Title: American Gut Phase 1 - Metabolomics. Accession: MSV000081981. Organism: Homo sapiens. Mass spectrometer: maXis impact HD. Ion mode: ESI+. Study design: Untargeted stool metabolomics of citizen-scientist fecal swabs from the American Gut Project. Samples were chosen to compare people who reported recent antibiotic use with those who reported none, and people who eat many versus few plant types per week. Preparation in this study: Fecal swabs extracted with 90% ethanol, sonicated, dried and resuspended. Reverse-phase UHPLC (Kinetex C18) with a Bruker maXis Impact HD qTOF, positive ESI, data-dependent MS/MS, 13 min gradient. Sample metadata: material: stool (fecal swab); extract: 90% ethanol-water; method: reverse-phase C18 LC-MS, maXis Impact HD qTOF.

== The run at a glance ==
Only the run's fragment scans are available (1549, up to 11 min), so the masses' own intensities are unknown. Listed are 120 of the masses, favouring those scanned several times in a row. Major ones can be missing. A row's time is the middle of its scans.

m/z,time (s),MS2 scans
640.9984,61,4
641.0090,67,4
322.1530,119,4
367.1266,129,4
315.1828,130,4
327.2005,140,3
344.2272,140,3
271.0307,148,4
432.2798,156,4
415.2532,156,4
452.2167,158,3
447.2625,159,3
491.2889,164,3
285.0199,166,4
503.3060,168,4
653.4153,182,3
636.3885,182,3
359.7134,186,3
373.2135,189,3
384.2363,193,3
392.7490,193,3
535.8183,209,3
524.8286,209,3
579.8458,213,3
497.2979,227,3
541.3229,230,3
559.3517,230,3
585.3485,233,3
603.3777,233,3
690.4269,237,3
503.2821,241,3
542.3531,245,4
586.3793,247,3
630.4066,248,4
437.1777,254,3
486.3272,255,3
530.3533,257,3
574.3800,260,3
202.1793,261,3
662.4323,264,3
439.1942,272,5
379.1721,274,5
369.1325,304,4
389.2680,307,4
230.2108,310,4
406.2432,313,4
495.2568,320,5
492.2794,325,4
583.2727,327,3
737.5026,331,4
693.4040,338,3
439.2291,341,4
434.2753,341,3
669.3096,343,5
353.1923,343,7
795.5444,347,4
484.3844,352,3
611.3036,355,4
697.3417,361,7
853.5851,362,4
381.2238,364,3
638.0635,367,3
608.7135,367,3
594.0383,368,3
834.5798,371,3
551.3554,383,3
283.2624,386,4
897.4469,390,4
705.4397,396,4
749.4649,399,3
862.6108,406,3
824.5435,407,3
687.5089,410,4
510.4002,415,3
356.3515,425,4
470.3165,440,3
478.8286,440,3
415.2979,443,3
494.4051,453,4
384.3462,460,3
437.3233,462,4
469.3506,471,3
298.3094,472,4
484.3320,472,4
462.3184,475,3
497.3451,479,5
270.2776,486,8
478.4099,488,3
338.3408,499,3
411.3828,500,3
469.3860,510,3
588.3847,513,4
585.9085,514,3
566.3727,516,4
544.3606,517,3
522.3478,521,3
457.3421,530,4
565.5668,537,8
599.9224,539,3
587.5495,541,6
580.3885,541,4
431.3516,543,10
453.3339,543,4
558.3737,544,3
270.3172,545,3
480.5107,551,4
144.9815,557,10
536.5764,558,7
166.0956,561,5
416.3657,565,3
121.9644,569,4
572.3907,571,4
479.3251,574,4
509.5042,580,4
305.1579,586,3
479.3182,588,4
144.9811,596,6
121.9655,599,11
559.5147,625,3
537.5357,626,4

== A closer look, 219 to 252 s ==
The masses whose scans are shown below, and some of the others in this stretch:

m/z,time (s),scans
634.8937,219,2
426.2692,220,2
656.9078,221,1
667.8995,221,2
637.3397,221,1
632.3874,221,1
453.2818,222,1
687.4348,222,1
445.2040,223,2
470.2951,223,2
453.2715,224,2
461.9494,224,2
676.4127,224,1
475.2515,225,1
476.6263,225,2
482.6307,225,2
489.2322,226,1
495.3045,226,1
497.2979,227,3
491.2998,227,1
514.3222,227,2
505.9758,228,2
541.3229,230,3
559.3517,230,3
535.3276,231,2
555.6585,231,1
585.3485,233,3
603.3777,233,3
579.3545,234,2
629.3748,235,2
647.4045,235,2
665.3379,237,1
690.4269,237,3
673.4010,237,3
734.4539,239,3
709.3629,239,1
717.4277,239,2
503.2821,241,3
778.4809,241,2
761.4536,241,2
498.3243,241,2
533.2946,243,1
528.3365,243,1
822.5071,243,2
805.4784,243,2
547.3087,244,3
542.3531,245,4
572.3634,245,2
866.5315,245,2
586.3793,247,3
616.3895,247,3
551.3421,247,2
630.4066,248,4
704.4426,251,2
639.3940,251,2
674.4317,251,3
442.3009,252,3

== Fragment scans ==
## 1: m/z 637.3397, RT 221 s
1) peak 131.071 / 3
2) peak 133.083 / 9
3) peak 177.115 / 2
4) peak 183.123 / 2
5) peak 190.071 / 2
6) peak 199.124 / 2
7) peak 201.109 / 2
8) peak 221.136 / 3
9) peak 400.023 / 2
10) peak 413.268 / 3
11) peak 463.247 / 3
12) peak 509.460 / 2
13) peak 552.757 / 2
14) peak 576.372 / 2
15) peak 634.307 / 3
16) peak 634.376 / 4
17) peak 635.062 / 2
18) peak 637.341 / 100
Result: Ion formula probably C28H54NaO14+. Another ion of the same compound would help confirm this.

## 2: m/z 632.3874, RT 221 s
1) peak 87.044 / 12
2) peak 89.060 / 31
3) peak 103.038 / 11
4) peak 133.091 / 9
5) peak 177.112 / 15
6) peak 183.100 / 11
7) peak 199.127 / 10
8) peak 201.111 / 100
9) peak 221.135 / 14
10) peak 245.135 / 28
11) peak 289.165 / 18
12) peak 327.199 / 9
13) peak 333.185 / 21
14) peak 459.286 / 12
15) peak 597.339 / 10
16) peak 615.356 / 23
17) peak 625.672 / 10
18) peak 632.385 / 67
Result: C28H58NO14+; most likely C28H54O14 as [M+NH4]+. No structure assigned. A better scan would help confirm this.
Annotated peaks: m/z 87.044 C4H7O2+ | m/z 89.060 C4H9O2+ | m/z 103.038 C4H7O3+ | m/z 201.111 C10H17O4+ | m/z 289.165 C14H25O6+ | m/z 327.199 C14H31O8+ | m/z 333.185 C23H25O2+ | m/z 615.356 C28H55O14+ (NH3 lost) | m/z 632.385 C28H58NO14+ precursor
Ranked candidates for C28H54O14 [M+NH4]+: O=C(CCCCCCC(=O)OCCOCCOCCOCCOCCO)OCCOCCOCCOCCOCCO (in silico), p=0.11 | O=C(O)CCCCCCC(=O)OCCOCCOCCOCCOCCOCCOCCOCCOCCOCCO (in silico), p=0.05 | not listed, p=0.84

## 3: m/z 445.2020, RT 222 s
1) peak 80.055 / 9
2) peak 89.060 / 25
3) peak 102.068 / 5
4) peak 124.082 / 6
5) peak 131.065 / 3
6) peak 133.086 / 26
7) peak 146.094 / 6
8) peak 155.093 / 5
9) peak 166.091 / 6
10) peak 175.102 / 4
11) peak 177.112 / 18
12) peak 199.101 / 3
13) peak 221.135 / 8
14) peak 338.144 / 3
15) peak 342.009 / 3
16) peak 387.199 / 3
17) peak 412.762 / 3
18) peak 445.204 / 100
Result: By mass alone: 133.086 C6H13O3+, 89.060 C4H9O2+. No confident formula. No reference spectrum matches.

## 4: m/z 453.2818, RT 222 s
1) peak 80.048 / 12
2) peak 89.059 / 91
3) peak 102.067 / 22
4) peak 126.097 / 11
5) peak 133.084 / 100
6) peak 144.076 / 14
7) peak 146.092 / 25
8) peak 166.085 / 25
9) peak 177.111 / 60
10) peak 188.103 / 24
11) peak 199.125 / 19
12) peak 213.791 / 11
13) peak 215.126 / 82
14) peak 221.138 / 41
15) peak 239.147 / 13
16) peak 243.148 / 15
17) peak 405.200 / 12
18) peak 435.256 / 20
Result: By mass alone: 144.076 C5H10N3O2+, 89.059 C4H9O2+. No confident formula. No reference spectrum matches.

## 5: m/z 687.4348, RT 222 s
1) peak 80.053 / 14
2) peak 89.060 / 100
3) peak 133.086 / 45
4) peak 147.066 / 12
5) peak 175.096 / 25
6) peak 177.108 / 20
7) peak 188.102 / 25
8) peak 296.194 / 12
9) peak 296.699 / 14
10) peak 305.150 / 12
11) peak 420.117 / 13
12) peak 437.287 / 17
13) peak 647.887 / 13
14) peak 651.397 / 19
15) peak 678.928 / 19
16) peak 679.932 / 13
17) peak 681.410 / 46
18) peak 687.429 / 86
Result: By mass alone: 89.060 C4H9O2+. No confident formula. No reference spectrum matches.

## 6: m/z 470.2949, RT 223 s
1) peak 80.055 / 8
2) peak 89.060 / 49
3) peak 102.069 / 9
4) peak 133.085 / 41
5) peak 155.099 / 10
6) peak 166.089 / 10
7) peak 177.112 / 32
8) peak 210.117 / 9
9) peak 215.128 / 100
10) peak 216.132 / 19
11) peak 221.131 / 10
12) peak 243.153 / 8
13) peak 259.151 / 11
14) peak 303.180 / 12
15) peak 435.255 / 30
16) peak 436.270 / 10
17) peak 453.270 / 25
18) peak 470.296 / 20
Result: C21H44NO10+; most likely C21H40O10 as [M+NH4]+. No structure assigned.
Annotated peaks: m/z 89.060 C4H9O2+ | m/z 133.085 C6H13O3+ | m/z 215.128 C11H19O4+ | m/z 435.255 C21H39O9+ (H2O + NH3 lost) | m/z 453.270 C21H41O10+ (NH3 lost) | m/z 470.296 C21H44NO10+ precursor
Ranked candidates for C21H40O10 [M+NH4]+: O=C(O)CCCCCCCC(=O)OCCOCCOCCOCCOCCOCCO (in silico), p=0.17 | not listed, p=0.83

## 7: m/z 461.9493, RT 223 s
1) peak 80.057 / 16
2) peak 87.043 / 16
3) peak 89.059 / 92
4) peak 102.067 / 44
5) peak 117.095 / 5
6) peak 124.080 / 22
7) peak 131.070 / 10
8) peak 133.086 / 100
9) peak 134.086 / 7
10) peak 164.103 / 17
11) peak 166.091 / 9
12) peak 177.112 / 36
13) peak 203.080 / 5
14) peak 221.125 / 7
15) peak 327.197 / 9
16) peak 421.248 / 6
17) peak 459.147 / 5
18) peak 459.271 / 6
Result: By mass alone: 89.059 C4H9O2+, 87.043 C4H7O2+. No confident formula. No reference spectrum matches.

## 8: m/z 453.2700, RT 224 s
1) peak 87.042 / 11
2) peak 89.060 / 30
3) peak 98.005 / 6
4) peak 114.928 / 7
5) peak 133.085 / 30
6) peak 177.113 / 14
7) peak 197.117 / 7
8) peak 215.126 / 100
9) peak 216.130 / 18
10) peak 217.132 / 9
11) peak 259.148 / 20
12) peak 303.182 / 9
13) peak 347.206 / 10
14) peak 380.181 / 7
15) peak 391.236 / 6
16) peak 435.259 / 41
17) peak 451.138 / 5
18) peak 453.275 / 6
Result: Elutes with scan 6, and the two masses fit one molecule, C21H40O10, as [M+NH4]+ there and [M+H]+ here. The ion is then C21H41O10+.
Annotated peaks: m/z 89.060 C4H9O2+ | m/z 133.085 C6H13O3+ | m/z 197.117 C11H17O3+ | m/z 215.126 C11H19O4+ | m/z 347.206 C17H31O7+ | m/z 435.259 C21H39O9+ (H2O lost)
Ranked candidates for C21H40O10 [M+H]+: O=C(CCCCCCCC(=O)OCCOCCOCCO)OCCOCCOCCO (in silico), p=0.07 | O=C(O)CCCCCCCC(=O)OCCOCCOCCOCCOCCOCCO (in silico), p=0.03 | not listed, p=0.90

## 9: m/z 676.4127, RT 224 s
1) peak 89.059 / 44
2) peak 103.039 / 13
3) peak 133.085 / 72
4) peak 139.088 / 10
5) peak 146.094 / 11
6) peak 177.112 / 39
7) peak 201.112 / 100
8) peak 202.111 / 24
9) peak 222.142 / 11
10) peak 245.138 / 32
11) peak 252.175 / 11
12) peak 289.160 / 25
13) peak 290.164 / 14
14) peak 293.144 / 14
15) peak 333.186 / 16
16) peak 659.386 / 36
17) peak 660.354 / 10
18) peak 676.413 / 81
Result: Precursor loses NH3 to 659.386. By mass alone: 103.039 C4H7O3+, 89.059 C4H9O2+. No confident formula. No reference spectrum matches.

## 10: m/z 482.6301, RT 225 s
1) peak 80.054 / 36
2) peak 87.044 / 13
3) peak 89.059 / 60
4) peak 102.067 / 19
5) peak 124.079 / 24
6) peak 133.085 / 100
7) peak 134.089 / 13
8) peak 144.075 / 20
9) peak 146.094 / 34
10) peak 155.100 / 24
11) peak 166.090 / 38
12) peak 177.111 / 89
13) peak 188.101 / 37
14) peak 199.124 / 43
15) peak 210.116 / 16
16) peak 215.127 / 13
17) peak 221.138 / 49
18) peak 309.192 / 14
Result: By mass alone: 89.059 C4H9O2+, 87.044 C4H7O2+. No confident formula. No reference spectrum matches.

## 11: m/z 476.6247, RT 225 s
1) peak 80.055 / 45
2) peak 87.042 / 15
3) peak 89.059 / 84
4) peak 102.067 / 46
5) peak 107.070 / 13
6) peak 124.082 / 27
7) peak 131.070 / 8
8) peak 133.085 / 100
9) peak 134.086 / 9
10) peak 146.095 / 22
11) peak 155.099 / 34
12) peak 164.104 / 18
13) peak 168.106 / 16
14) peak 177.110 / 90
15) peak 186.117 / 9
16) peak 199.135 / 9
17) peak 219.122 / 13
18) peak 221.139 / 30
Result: By mass alone: 131.070 C6H11O3+, 107.070 C4H11O3+, 89.059 C4H9O2+. No confident formula. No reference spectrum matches.

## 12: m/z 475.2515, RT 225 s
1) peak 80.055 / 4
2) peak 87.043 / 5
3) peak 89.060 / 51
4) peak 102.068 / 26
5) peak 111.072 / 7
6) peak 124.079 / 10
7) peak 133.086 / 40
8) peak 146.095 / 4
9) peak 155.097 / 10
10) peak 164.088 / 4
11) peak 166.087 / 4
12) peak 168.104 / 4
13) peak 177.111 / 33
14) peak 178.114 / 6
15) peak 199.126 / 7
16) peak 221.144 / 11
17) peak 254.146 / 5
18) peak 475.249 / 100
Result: Appears at about the same time as scan 6, and the two masses fit one molecule, C21H40O10, as [M+NH4]+ there and [M+Na]+ here. So this ion is probably C21H40NaO10+.
Annotated peaks: m/z 87.043 C4H7O2+ | m/z 89.060 C4H9O2+ | m/z 133.086 C6H13O3+ | m/z 475.249 C21H40NaO10+ precursor

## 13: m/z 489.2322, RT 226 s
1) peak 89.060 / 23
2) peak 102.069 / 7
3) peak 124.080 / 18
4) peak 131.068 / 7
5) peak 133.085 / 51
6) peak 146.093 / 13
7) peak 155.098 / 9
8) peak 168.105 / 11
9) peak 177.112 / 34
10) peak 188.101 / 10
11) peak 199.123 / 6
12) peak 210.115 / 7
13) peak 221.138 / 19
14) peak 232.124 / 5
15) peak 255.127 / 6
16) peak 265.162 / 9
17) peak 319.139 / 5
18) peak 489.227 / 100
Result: By mass alone: 89.060 C4H9O2+. No confident formula. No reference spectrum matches.

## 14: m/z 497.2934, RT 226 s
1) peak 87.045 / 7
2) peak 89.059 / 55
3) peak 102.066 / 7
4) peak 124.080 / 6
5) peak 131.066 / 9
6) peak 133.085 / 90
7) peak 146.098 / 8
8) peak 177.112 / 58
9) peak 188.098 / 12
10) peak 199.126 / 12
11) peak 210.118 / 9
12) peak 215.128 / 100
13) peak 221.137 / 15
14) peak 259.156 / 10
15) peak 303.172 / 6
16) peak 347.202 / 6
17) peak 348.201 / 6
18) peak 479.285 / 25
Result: Ion formula probably C23H45O11+.
Annotated peaks: m/z 87.045 C4H7O2+ | m/z 89.059 C4H9O2+ | m/z 133.085 C6H13O3+ | m/z 215.128 C11H19O4+ | m/z 221.137 C10H21O5+ | m/z 479.285 C23H43O10+ (H2O lost)
Ranked candidates for C23H44O11 [M+H]+: O=C(O)CCCCCCCC(=O)OCCOCCOCCOCCOCCOCCOCCO (in silico), p=0.13 | not listed, p=0.87

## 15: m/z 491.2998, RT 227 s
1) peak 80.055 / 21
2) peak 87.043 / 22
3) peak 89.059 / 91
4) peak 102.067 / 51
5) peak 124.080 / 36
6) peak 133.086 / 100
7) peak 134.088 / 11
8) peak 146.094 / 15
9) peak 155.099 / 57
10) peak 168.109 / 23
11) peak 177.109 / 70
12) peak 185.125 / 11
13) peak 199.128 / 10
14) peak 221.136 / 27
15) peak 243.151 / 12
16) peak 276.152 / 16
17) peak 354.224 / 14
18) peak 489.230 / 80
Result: Ion formula probably C28H43O7+. Another ion of the same compound would help confirm this. Much of the strong signal is not assigned to this ion.

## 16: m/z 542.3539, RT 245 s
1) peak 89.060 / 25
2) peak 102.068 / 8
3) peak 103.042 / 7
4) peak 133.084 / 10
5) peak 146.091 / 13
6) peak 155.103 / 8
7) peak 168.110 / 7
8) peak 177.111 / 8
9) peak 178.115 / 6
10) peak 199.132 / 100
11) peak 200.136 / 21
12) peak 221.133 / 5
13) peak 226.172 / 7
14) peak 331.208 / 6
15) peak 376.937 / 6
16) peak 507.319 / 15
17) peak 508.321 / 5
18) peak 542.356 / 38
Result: Ion formula probably C25H52NO11+. A better scan would help confirm this.
Annotated peaks: m/z 89.060 C4H9O2+ | m/z 199.132 C11H19O3+ | m/z 221.133 C17H17+ | m/z 542.356 C25H52NO11+ precursor

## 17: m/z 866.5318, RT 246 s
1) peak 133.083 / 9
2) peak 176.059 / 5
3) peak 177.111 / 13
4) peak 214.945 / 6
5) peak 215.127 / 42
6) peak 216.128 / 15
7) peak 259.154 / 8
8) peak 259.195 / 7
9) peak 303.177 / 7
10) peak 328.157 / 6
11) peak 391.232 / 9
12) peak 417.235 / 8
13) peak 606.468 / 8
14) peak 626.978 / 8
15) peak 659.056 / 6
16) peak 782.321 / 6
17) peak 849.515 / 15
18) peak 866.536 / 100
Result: Composition C39H80NO19+; not identified further. A better scan would help confirm this.

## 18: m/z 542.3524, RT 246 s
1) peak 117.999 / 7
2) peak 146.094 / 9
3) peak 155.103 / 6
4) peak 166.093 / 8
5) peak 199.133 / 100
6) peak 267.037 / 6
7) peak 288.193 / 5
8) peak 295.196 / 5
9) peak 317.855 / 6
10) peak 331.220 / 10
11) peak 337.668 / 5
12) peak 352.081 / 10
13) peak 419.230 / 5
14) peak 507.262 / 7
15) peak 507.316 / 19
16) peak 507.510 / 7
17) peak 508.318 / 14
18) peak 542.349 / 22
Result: Ion formula probably C25H52NO11+. A better scan would help confirm this.
Annotated peaks: m/z 199.133 C11H19O3+ | m/z 507.316 C25H47O10+ (H2O + NH3 lost) | m/z 542.349 C25H52NO11+ precursor

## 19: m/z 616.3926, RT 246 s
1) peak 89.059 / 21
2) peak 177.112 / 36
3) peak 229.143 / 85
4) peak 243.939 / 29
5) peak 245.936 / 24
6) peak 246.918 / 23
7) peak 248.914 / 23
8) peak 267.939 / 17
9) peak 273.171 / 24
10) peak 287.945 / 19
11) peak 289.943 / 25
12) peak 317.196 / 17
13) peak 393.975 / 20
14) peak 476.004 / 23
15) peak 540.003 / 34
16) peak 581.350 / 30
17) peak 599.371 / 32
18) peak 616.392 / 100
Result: Ion formula probably C28H58NO13+. A better scan would help confirm this. Much of the strong signal is not assigned to this ion.

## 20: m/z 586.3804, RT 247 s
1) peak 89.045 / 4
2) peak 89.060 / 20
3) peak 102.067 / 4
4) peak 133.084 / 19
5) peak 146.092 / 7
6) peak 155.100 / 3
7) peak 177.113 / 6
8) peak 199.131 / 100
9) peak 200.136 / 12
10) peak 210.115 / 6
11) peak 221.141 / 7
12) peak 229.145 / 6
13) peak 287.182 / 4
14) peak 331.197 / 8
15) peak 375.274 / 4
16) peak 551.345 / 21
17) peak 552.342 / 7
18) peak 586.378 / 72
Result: C27H56NO12+; most likely C27H52O12 as [M+NH4]+. No structure assigned. A better scan would help confirm this.
Annotated peaks: m/z 89.060 C4H9O2+ | m/z 199.131 C11H19O3+ | m/z 586.378 C27H56NO12+ precursor

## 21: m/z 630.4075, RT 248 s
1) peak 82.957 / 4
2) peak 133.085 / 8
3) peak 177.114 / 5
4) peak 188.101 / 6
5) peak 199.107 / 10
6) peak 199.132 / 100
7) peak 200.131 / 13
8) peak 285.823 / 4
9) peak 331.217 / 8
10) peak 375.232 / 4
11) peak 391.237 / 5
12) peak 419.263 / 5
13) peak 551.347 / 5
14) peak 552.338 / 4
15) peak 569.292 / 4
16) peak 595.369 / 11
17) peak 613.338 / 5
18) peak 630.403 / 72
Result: C29H60NO13+; most likely C29H56O13 as [M+NH4]+. No structure assigned. A better scan would help confirm this.
Annotated peaks: m/z 133.085 C6H13O3+ | m/z 199.132 C11H19O3+ | m/z 552.338 C26H50NO11+ | m/z 595.369 C29H55O12+ (H2O + NH3 lost) | m/z 630.403 C29H60NO13+ precursor

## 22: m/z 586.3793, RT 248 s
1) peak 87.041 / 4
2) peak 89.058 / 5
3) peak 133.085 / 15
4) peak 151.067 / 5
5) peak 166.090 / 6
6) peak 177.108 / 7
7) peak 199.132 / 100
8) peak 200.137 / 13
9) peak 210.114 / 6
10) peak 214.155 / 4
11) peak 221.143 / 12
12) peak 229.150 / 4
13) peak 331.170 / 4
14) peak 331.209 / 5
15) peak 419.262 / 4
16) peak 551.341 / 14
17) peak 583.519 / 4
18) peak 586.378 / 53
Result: C27H56NO12+; most likely C27H52O12 as [M+NH4]+. No structure assigned. A better scan would help confirm this.
Annotated peaks: m/z 199.132 C11H19O3+ | m/z 551.341 C27H51O11+ (H2O + NH3 lost) | m/z 586.378 C27H56NO12+ precursor

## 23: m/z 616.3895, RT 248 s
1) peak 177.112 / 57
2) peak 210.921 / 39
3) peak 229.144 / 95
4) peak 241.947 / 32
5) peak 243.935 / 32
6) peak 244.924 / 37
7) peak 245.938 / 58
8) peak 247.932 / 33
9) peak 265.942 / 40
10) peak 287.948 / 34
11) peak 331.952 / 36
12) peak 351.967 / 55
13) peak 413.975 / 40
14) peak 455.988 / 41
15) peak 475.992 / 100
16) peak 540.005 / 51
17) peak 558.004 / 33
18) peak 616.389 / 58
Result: Ion formula probably C28H58NO13+. A better scan would help confirm this. Much of the strong signal is not assigned to this ion.

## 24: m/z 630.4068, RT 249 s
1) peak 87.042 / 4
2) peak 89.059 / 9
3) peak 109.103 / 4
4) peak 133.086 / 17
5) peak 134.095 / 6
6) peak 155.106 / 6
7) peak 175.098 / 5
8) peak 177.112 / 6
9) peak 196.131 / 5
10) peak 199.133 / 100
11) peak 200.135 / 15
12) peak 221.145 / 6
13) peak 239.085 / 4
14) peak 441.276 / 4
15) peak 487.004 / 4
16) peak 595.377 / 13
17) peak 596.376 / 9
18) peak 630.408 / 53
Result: C29H60NO13+; most likely C29H56O13 as [M+NH4]+. No structure assigned.
Annotated peaks: m/z 89.059 C4H9O2+ | m/z 133.086 C6H13O3+ | m/z 155.106 C9H15O2+ | m/z 199.133 C11H19O3+ | m/z 630.408 C29H60NO13+ precursor

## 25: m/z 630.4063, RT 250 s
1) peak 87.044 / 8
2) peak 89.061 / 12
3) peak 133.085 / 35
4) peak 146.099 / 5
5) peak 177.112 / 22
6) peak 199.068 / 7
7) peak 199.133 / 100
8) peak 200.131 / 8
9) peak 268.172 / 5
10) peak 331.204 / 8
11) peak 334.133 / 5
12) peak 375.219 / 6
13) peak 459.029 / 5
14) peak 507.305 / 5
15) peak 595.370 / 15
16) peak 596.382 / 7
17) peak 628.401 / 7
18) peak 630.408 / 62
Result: C29H60NO13+; most likely C29H56O13 as [M+NH4]+. No structure assigned.
Annotated peaks: m/z 87.044 C4H7O2+ | m/z 89.061 C4H9O2+ | m/z 133.085 C6H13O3+ | m/z 199.133 C11H19O3+ | m/z 331.204 C24H27O+ | m/z 334.133 C10H24NO11+ | m/z 595.370 C29H55O12+ (H2O + NH3 lost)

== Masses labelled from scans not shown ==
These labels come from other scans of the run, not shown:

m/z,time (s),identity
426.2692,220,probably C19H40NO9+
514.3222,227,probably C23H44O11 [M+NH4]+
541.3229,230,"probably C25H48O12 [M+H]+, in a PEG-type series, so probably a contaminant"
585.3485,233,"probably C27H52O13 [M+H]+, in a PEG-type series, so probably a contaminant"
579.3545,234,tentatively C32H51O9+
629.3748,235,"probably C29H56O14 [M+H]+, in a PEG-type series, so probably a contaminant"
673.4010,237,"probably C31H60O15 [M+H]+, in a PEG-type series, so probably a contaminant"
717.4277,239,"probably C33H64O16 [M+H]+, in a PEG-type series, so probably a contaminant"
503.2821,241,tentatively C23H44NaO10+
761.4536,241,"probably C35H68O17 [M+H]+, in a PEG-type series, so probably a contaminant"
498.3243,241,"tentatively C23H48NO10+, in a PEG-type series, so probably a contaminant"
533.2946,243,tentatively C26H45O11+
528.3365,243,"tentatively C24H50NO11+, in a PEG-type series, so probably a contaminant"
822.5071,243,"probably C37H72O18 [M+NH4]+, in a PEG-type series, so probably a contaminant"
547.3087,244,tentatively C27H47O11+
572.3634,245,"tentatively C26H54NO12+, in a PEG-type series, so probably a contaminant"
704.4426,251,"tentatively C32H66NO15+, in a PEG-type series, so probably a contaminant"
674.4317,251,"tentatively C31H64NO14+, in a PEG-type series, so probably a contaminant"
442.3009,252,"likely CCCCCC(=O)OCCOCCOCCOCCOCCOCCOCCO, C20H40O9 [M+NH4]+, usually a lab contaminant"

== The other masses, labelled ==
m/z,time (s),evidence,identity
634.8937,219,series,"likely a PEG-type polymer or detergent, one of a series with steps of C2H4O"
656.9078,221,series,"likely a PEG-type polymer or detergent, one of a series with steps of C2H4O"
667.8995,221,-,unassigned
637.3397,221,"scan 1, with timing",probably [M+Na]+ of the molecule that gives 632.3874 (C28H54O14)
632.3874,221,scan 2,probably C28H54O14 [M+NH4]+
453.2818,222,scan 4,unassigned
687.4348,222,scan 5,unassigned
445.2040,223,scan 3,unassigned
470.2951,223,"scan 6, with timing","probably [M+NH4]+ of the molecule that gives 453.2715 (C21H40O10), in a PEG-type series, so probably a contaminant"
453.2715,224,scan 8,"probably C21H40O10 [M+H]+, in a PEG-type series, so probably a contaminant"
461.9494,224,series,"likely a PEG-type polymer or detergent, one of a series with steps of C2H4O"
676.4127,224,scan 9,unassigned
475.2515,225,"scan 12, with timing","probably [M+Na]+ of the molecule that gives 453.2715 (C21H40O10), in a PEG-type series, so probably a contaminant"
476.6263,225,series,"likely a PEG-type polymer or detergent, one of a series with steps of C2H4O"
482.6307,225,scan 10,unassigned
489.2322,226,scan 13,unassigned
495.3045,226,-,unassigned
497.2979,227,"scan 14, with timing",probably [M+H]+ of the molecule that gives 514.3222 (C23H44O11)
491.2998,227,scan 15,"tentatively C28H43O7+ (the spectrum may be mixed), in a PEG-type series, so probably a contaminant"
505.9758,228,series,"likely a PEG-type polymer or detergent, one of a series with steps of C2H4O"
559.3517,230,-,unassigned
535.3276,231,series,"likely a PEG-type polymer or detergent, one of a series with steps of C2H4O"
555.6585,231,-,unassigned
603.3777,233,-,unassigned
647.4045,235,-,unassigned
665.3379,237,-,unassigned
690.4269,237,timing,"probably [M+NH4]+ of the molecule that gives 673.4010 (C31H60O15), in a PEG-type series, so probably a contaminant"
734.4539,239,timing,"probably [M+NH4]+ of the molecule that gives 717.4277 (C33H64O16), in a PEG-type series, so probably a contaminant"
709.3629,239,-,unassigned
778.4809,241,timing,"probably [M+NH4]+ of the molecule that gives 761.4536 (C35H68O17), in a PEG-type series, so probably a contaminant"
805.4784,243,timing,"probably [M+H]+ of the molecule that gives 822.5071 (C37H72O18), in a PEG-type series, so probably a contaminant"
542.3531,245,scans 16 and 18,"tentatively C25H52NO11+, in a PEG-type series, so probably a contaminant"
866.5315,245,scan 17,"probably C39H80NO19+, in a PEG-type series, so probably a contaminant"
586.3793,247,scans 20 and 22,"probably C27H52O12 [M+NH4]+, in a PEG-type series, so probably a contaminant"
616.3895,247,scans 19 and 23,"tentatively C28H58NO13+ (the spectrum may be mixed), in a PEG-type series, so probably a contaminant"
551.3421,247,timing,"probably [M+H-H2O]+ of the molecule that gives 586.3793 (C27H52O12), in a PEG-type series, so probably a contaminant"
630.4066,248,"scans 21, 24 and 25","probably C29H56O13 [M+NH4]+, in a PEG-type series, so probably a contaminant"
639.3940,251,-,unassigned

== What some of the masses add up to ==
- At 221 s, 2 masses probably come from one molecule, C28H54O14: 632.3874 [M+NH4]+ and 637.3397 [M+Na]+.
- At 224 s, 3 masses probably come from one molecule, C21H40O10, in a PEG-type series, so probably a contaminant: 453.2715 [M+H]+, 475.2515 [M+Na]+ and 470.2951 [M+NH4]+.
- At 227 s, 2 masses probably come from one molecule, C23H44O11: 514.3222 [M+NH4]+ and 497.2979 [M+H]+.
- At 237 s, 2 masses probably come from one molecule, C31H60O15, in a PEG-type series, so probably a contaminant: 673.4010 [M+H]+ and 690.4269 [M+NH4]+.
- At 239 s, 2 masses probably come from one molecule, C33H64O16, in a PEG-type series, so probably a contaminant: 717.4277 [M+H]+ and 734.4539 [M+NH4]+.
- At 241 s, 2 masses probably come from one molecule, C35H68O17, in a PEG-type series, so probably a contaminant: 761.4536 [M+H]+ and 778.4809 [M+NH4]+.
- At 243 s, 2 masses probably come from one molecule, C37H72O18, in a PEG-type series, so probably a contaminant: 822.5071 [M+NH4]+ and 805.4784 [M+H]+.
- At 247 s, 2 masses probably come from one molecule, C27H52O12, in a PEG-type series, so probably a contaminant: 586.3793 [M+NH4]+ and 551.3421 [M+H-H2O]+.